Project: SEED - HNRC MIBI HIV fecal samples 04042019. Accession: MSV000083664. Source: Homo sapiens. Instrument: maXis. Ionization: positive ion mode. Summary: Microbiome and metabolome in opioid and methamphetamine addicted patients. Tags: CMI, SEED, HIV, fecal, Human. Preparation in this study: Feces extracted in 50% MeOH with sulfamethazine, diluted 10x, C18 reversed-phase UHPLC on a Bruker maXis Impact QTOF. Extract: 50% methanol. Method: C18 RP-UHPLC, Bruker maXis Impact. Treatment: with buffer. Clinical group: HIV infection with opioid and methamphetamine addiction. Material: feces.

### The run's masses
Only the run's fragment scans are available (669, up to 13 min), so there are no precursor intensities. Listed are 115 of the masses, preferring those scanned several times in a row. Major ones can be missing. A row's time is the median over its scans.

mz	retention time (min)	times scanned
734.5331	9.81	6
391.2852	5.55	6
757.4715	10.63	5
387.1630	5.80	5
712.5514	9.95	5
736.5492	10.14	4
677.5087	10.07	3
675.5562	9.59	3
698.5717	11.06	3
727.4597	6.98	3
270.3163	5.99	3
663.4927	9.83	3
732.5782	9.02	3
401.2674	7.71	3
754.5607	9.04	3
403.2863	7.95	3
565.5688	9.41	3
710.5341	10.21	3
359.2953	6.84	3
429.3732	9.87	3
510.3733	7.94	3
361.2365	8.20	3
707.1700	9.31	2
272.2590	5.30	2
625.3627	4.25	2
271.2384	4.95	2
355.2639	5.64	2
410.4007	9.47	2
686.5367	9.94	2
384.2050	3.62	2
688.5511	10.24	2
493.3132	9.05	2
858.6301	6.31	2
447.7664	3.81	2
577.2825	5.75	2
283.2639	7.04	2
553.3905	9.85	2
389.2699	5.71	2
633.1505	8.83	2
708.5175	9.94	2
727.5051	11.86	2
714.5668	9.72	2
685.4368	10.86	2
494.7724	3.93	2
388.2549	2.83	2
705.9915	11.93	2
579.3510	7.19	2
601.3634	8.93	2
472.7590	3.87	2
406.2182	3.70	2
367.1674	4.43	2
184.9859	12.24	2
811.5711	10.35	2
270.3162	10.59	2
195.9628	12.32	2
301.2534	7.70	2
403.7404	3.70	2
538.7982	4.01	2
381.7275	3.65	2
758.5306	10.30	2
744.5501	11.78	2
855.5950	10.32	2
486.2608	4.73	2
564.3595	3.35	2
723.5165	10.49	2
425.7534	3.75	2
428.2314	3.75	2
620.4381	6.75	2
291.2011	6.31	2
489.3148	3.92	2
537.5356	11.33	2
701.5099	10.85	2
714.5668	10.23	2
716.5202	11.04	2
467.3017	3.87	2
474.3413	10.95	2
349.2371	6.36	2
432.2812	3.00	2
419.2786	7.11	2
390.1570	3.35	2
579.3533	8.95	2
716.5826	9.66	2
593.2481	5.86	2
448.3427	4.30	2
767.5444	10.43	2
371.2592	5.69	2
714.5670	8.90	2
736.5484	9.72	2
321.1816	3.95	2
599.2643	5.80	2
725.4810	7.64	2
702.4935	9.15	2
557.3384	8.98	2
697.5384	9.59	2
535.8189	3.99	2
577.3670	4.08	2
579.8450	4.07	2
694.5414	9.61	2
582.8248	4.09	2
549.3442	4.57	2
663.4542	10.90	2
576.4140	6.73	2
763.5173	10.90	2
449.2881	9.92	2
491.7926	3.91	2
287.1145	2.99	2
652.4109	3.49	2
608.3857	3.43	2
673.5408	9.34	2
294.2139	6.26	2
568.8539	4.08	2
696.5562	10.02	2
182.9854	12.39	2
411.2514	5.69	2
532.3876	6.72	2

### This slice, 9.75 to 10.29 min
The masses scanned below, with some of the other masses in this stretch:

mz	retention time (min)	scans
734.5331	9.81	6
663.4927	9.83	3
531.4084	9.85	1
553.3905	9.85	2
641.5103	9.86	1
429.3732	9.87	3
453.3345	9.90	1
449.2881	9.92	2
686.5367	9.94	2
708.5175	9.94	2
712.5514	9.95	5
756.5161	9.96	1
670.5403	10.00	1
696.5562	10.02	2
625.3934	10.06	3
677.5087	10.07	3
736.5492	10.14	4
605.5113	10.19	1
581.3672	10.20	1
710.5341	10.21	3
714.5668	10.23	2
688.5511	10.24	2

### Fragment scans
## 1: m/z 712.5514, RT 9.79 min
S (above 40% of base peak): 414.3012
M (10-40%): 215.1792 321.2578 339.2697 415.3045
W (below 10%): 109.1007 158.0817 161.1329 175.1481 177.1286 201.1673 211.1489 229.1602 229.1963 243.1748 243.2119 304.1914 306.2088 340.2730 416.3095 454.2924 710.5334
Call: Tentatively CCCCCC=CCC=CCCCCCCCC(=O)OC1CCC2(C)C(CCC3C2CC(O)C2(C)C(C(C)CCC(=O)NCC(=O)O)CCC32)C1 or a related isomer (C44H73NO6, [M+H]+). (p = 0.59). Class: Steroids and steroid derivatives.
Peak formulas, by exact mass:
  158.0817 = C7H12NO3+
  161.1329 = C12H17+
  211.1489 = C16H19+
  215.1792 = C16H23+
  229.1602 = C16H21O+
  229.1963 = C17H25+
  304.1914 = C18H26NO3+
  321.2578 = C24H33+
  339.2697 = C24H35O+
  414.3012 = C26H40NO3+

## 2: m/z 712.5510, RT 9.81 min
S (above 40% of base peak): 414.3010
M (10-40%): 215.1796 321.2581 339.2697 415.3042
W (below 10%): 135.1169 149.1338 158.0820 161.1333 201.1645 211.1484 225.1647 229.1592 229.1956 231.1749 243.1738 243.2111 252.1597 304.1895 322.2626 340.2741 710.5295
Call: Tentatively CCCCCC=CCC=CCCCCCCCC(=O)OC1CCC2(C)C(CCC3C2CC(O)C2(C)C(C(C)CCC(=O)NCC(=O)O)CCC32)C1 or a related isomer (C44H73NO6, [M+H]+). (p = 0.59).
Peak formulas, by exact mass:
  158.0820 = C7H12NO3+
  161.1333 = C12H17+
  201.1645 = C15H21+
  211.1484 = C16H19+
  215.1796 = C16H23+
  229.1592 = C16H21O+
  229.1956 = C17H25+
  243.1738 = C17H23O+
  321.2581 = C24H33+
  339.2697 = C24H35O+
  414.3010 = C26H40NO3+

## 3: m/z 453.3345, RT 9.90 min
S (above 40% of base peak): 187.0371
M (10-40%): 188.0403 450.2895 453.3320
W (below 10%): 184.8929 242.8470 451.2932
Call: Ion formula probably C28H46NaO3+. (p = 0.58).
Structure candidates for C28H46O3 [M+Na]+, most likely first:
  11% Cc1c(O)cc2c(c1C=O)OC(C)(CCCC(C)CCCC(C)CCCC(C)C)CC2
  10% Cc1cc(O)c(C=O)c2c1OC(C)(CCCC(C)CCCC(C)CCCC(C)C)CC2
  6% CC(=O)c1c(O)ccc2c1OC(C)(CCCC(C)CCCC(C)CCCC(C)C)CC2
  4% CC(=O)c1cc2c(cc1O)OC(C)(CCCC(C)CCCC(C)CCCC(C)C)CC2
  69% none of these
Peak formulas, by exact mass:
  187.0371 = C9H8NaO3+
  453.3320 = C28H46NaO3+ (precursor)

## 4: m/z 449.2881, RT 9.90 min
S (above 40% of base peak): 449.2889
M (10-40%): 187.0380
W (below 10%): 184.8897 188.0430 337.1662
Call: [M+Na]+ of C24H42O6; best candidate, uncertain: CC(C)(C)CC(C)(C)c1ccc(OCCOCCOCCOCCOCCO)cc1. (p = 0.58) Class: Benzene and substituted derivatives. Another ion of the same compound would help confirm this.

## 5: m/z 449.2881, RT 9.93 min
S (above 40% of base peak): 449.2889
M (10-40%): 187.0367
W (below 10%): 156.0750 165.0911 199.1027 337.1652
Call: [M+Na]+ of C24H42O6; best candidate, uncertain: CC(C)(C)CC(C)(C)c1ccc(OCCOCCOCCOCCOCCO)cc1. Another ion of the same compound would help confirm this. (p = 0.56).
Peak formulas, by exact mass:
  165.0911 = C10H13O2+
  449.2889 = C24H42NaO6+ (precursor)

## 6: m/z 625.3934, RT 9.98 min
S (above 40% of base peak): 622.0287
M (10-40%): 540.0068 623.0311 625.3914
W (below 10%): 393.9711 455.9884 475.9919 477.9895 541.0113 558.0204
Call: Ion formula probably C32H58NaO10+. Another ion of the same compound would help confirm this. Some main peaks are unassigned, so the spectrum may be mixed.

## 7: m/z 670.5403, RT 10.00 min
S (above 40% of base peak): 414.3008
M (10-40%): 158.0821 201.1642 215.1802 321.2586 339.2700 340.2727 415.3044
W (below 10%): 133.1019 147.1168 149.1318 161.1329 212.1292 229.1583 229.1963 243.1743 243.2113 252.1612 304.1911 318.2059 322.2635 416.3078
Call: Tentatively CCCCCCCCCCCCCCCC(=O)OC1CCC2(C)C(CCC3C2CC(O)C2(C)C(C(C)CCC(=O)NCC(=O)O)CCC32)C1 or a related isomer (C42H73NO6, [M+H-H2O]+). (p = 0.56).
Peak formulas, by exact mass:
  133.1019 = C10H13+
  147.1168 = C11H15+
  158.0821 = C7H12NO3+
  161.1329 = C12H17+
  201.1642 = C15H21+
  212.1292 = C11H18NO3+
  215.1802 = C16H23+
  229.1583 = C16H21O+
  229.1963 = C17H25+
  243.1743 = C17H23O+
  243.2113 = C18H27+
  304.1911 = C18H26NO3+
  318.2059 = C19H28NO3+
  321.2586 = C24H33+
  339.2700 = C24H35O+
  414.3008 = C26H40NO3+

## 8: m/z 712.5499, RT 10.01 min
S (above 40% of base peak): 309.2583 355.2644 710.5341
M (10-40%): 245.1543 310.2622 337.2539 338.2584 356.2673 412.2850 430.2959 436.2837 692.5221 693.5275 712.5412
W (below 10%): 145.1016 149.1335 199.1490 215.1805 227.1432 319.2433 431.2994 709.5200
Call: C44H74NO6+; most likely C44H73NO6 as [M+H]+. No structure assigned. (p = 0.80).
Structure candidates for C44H73NO6 [M+H]+, most likely first:
  21% CCCCCCCCC=CCCCCCCCC(=O)OC1CCC2(C)C(CCC3C2CC(=O)C2(C)C(C(C)CCC(=O)NCC(=O)O)CCC32)C1 (in silico)
  79% none of these
Peak formulas, by exact mass:
  145.1016 = C11H13+
  149.1335 = C11H17+
  199.1490 = C15H19+
  215.1805 = C16H23+
  227.1432 = C16H19O+
  245.1543 = C16H21O2+
  309.2583 = C23H33+
  319.2433 = C24H31+
  337.2539 = C24H33O+
  355.2644 = C24H35O2+
  412.2850 = C26H38NO3+
  430.2959 = C26H40NO4+
  436.2837 = C25H40O6+•

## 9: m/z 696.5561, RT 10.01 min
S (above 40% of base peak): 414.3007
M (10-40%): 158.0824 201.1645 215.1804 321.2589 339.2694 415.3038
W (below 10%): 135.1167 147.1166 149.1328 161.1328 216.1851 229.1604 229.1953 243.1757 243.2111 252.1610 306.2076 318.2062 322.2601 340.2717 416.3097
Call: Ion formula probably C44H74NO5+. (p = 0.81).
Peak formulas, by exact mass:
  147.1166 = C11H15+
  149.1328 = C11H17+
  158.0824 = C7H12NO3+
  161.1328 = C12H17+
  201.1645 = C15H21+
  215.1804 = C16H23+
  229.1953 = C17H25+
  243.1757 = C17H23O+
  243.2111 = C18H27+
  318.2062 = C19H28NO3+
  321.2589 = C24H33+
  339.2694 = C24H35O+
  414.3007 = C26H40NO3+

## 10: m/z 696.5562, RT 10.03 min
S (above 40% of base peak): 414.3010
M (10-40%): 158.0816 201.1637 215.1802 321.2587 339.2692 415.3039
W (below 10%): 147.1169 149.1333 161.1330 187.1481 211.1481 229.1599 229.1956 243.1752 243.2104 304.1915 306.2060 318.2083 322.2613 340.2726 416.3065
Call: Ion formula probably C44H74NO5+. (p = 0.81).
Peak formulas, by exact mass:
  147.1169 = C11H15+
  149.1333 = C11H17+
  158.0816 = C7H12NO3+
  187.1481 = C14H19+
  201.1637 = C15H21+
  215.1802 = C16H23+
  229.1599 = C16H21O+
  229.1956 = C17H25+
  243.1752 = C17H23O+
  243.2104 = C18H27+
  318.2083 = C19H28NO3+
  321.2587 = C24H33+
  339.2692 = C24H35O+
  414.3010 = C26H40NO3+

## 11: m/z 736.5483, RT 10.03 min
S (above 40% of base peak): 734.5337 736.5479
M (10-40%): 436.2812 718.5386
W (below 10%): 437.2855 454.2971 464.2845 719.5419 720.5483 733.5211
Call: Ion formula probably C44H75NNaO6+. This scan alone may not settle the call.

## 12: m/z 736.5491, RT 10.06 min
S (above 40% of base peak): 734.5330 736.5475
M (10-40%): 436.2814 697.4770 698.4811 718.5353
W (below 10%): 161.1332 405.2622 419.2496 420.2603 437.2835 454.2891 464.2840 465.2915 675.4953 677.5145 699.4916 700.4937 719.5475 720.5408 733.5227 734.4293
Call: Ion formula probably C44H75NNaO6+. This scan alone may not settle the call.

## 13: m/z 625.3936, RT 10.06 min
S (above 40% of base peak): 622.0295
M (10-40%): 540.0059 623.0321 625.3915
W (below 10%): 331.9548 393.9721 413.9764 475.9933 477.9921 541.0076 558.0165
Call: Ion formula probably C32H58NaO10+. Another ion of the same compound would help confirm this. Some main peaks are unassigned, so the spectrum may be mixed.

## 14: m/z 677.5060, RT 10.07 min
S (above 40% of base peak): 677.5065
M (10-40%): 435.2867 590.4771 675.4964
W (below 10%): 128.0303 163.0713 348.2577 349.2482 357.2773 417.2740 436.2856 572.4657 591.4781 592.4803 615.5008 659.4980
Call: C37H70N2NaO7+; most likely C37H70N2O7 as [M+Na]+. No structure assigned.

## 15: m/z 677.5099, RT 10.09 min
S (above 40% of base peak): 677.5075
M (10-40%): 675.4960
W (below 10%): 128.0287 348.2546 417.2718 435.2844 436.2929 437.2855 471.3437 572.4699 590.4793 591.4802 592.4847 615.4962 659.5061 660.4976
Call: C37H70N2NaO7+; most likely C37H70N2O7 as [M+Na]+. No structure assigned.

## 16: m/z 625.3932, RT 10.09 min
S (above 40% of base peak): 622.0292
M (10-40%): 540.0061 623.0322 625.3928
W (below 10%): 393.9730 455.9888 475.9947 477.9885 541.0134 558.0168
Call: Ion formula probably C32H58NaO10+. Another ion of the same compound would help confirm this. Some main peaks are unassigned, so the spectrum may be mixed.

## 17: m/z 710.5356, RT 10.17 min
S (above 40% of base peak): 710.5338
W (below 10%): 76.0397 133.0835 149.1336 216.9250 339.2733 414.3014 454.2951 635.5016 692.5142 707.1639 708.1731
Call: Ion formula probably C44H72NO6+. This scan alone may not settle the call.

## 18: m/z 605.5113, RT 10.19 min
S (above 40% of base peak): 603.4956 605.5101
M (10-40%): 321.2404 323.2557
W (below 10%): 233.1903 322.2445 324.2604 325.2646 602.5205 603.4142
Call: C36H70NaO5+; most likely C36H70O5 as [M+Na]+. No structure assigned. (p = 0.86). Class: Fatty Acyls. Another ion of the same compound would help confirm this.
Peak formulas, by exact mass:
  321.2404 = C18H34NaO3+
  323.2557 = C18H36NaO3+
  605.5101 = C36H70NaO5+ (precursor)

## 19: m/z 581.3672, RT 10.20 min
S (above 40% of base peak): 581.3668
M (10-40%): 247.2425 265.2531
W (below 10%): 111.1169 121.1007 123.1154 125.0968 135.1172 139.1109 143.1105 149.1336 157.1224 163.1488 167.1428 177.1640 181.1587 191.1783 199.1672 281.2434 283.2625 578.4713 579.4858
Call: Low-mass fragments fit 163.1488 C12H19+, 149.1336 C11H17+, 135.1172 C10H15+, 125.0968 C8H13O+, 121.1007 C9H13+, 111.1169 C8H15+. Formula candidates: C30H54NaO9+, score 0.15. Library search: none.

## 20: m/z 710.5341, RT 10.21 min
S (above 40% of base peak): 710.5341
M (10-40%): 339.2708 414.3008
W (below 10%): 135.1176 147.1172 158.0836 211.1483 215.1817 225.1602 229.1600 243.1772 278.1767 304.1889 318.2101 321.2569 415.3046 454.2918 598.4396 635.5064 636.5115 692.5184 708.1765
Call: C42H73NNaO6+; most likely C42H73NO6 as [M+Na]+. No structure assigned. Another ion of the same compound would help confirm this. (p = 0.90).
Peak formulas, by exact mass:
  135.1176 = C10H15+
  147.1172 = C11H15+
  211.1483 = C16H19+
  229.1600 = C16H21O+
  278.1767 = C16H24NO3+
  304.1889 = C16H27NNaO3+
  339.2708 = C24H35O+
  454.2918 = C26H41NNaO4+
  635.5064 = C42H67O4+
  710.5341 = C42H73NNaO6+ (precursor)

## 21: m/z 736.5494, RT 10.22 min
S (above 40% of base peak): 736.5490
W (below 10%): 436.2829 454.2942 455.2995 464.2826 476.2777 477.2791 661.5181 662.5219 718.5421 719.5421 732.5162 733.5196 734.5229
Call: C44H75NNaO6+; most likely C44H75NO6 as [M+Na]+. No structure assigned.

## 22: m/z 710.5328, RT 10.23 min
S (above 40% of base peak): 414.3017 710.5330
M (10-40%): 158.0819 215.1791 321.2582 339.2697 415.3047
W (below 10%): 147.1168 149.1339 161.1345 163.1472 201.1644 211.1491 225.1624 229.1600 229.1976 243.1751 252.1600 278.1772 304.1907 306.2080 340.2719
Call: C42H73NNaO6+; most likely C42H73NO6 as [M+Na]+. No structure assigned. Another ion of the same compound would help confirm this. (p = 0.90).
Peak formulas, by exact mass:
  147.1168 = C11H15+
  158.0819 = C7H12NO3+
  201.1644 = C15H21+
  211.1491 = C16H19+
  215.1791 = C16H23+
  229.1600 = C16H21O+
  278.1772 = C16H24NO3+
  321.2582 = C24H33+
  339.2697 = C24H35O+
  414.3017 = C26H40NO3+
  710.5330 = C42H73NNaO6+ (precursor)

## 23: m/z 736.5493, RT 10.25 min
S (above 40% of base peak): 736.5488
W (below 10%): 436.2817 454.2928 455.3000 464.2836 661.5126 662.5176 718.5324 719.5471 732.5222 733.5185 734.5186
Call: C44H75NNaO6+; most likely C44H75NO6 as [M+Na]+. No structure assigned.

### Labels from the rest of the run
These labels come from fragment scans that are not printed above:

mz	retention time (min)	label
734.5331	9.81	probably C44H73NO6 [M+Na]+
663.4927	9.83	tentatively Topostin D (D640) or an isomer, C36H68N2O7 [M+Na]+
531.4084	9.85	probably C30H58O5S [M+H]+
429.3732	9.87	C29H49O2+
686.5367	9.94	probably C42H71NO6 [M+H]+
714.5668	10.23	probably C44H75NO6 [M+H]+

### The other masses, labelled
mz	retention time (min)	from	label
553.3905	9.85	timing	probably [M+Na]+ of the molecule that gives 531.4084 (C30H58O5S)
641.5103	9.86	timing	probably [M+H]+ of the molecule that gives 663.4927 (tentatively Topostin D (D640) or an isomer)
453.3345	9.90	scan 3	tentatively C28H46NaO3+
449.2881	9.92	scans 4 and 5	tentatively CC(C)(C)CC(C)(C)c1ccc(OCCOCCOCCOCCOCCO)cc1, C24H42O6 [M+Na]+, usually a lab contaminant
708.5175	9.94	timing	probably [M+Na]+ of the molecule that gives 686.5367 (C42H71NO6)
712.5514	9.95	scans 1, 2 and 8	tentatively CCCCCC=CCC=CCCCCCCCC(=O)OC1CCC2(C)C(CCC3C2CC(O)C2(C)C(C(C)CCC(=O)NCC(=O)O)CCC32)C1 or an isomer, C44H73NO6 [M+H]+
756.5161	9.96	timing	probably [M+2Na-H]+ of the molecule that gives 712.5514 (C44H73NO6)
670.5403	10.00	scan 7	tentatively CCCCCCCCCCCCCCCC(=O)OC1CCC2(C)C(CCC3C2CC(O)C2(C)C(C(C)CCC(=O)NCC(=O)O)CCC32)C1 or an isomer, C42H73NO6 [M+H-H2O]+
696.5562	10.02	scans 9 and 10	tentatively C44H74NO5+
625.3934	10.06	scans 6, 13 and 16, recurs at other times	tentatively C32H58NaO10+ (the spectrum may be mixed) (perhaps background, or a peak's tail)
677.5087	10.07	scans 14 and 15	probably C37H70N2O7 [M+Na]+
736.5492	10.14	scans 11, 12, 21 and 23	probably C44H75NO6 [M+Na]+
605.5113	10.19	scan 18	probably C36H70O5 [M+Na]+
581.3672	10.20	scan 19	not assigned
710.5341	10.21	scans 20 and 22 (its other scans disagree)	probably C42H73NO6 [M+Na]+
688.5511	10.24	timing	probably [M+H]+ of the molecule that gives 710.5341 (C42H73NO6)

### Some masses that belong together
- At 9.83 min, 2 masses probably come from one molecule, tentatively Topostin D (D640) or an isomer (C36H68N2O7): 663.4927 [M+Na]+ and 641.5103 [M+H]+.
- At 9.85 min, 2 masses probably come from one molecule, C30H58O5S: 531.4084 [M+H]+ and 553.3905 [M+Na]+.
- At 9.94 min, 2 masses probably come from one molecule, C42H71NO6: 686.5367 [M+H]+ and 708.5175 [M+Na]+.
- At 9.95 min, 2 masses probably come from one molecule, tentatively CCCCCC=CCC=CCCCCCCCC(=O)OC1CCC2(C)C(CCC3C2CC(O)C2(C)C(C(C)CCC(=O)NCC(=O)O)CCC32)C1 or an isomer (C44H73NO6): 712.5514 [M+H]+ and 756.5161 [M+2Na-H]+.
- At 10.21 min, 2 masses probably come from one molecule, C42H73NO6: 710.5341 [M+Na]+ and 688.5511 [M+H]+.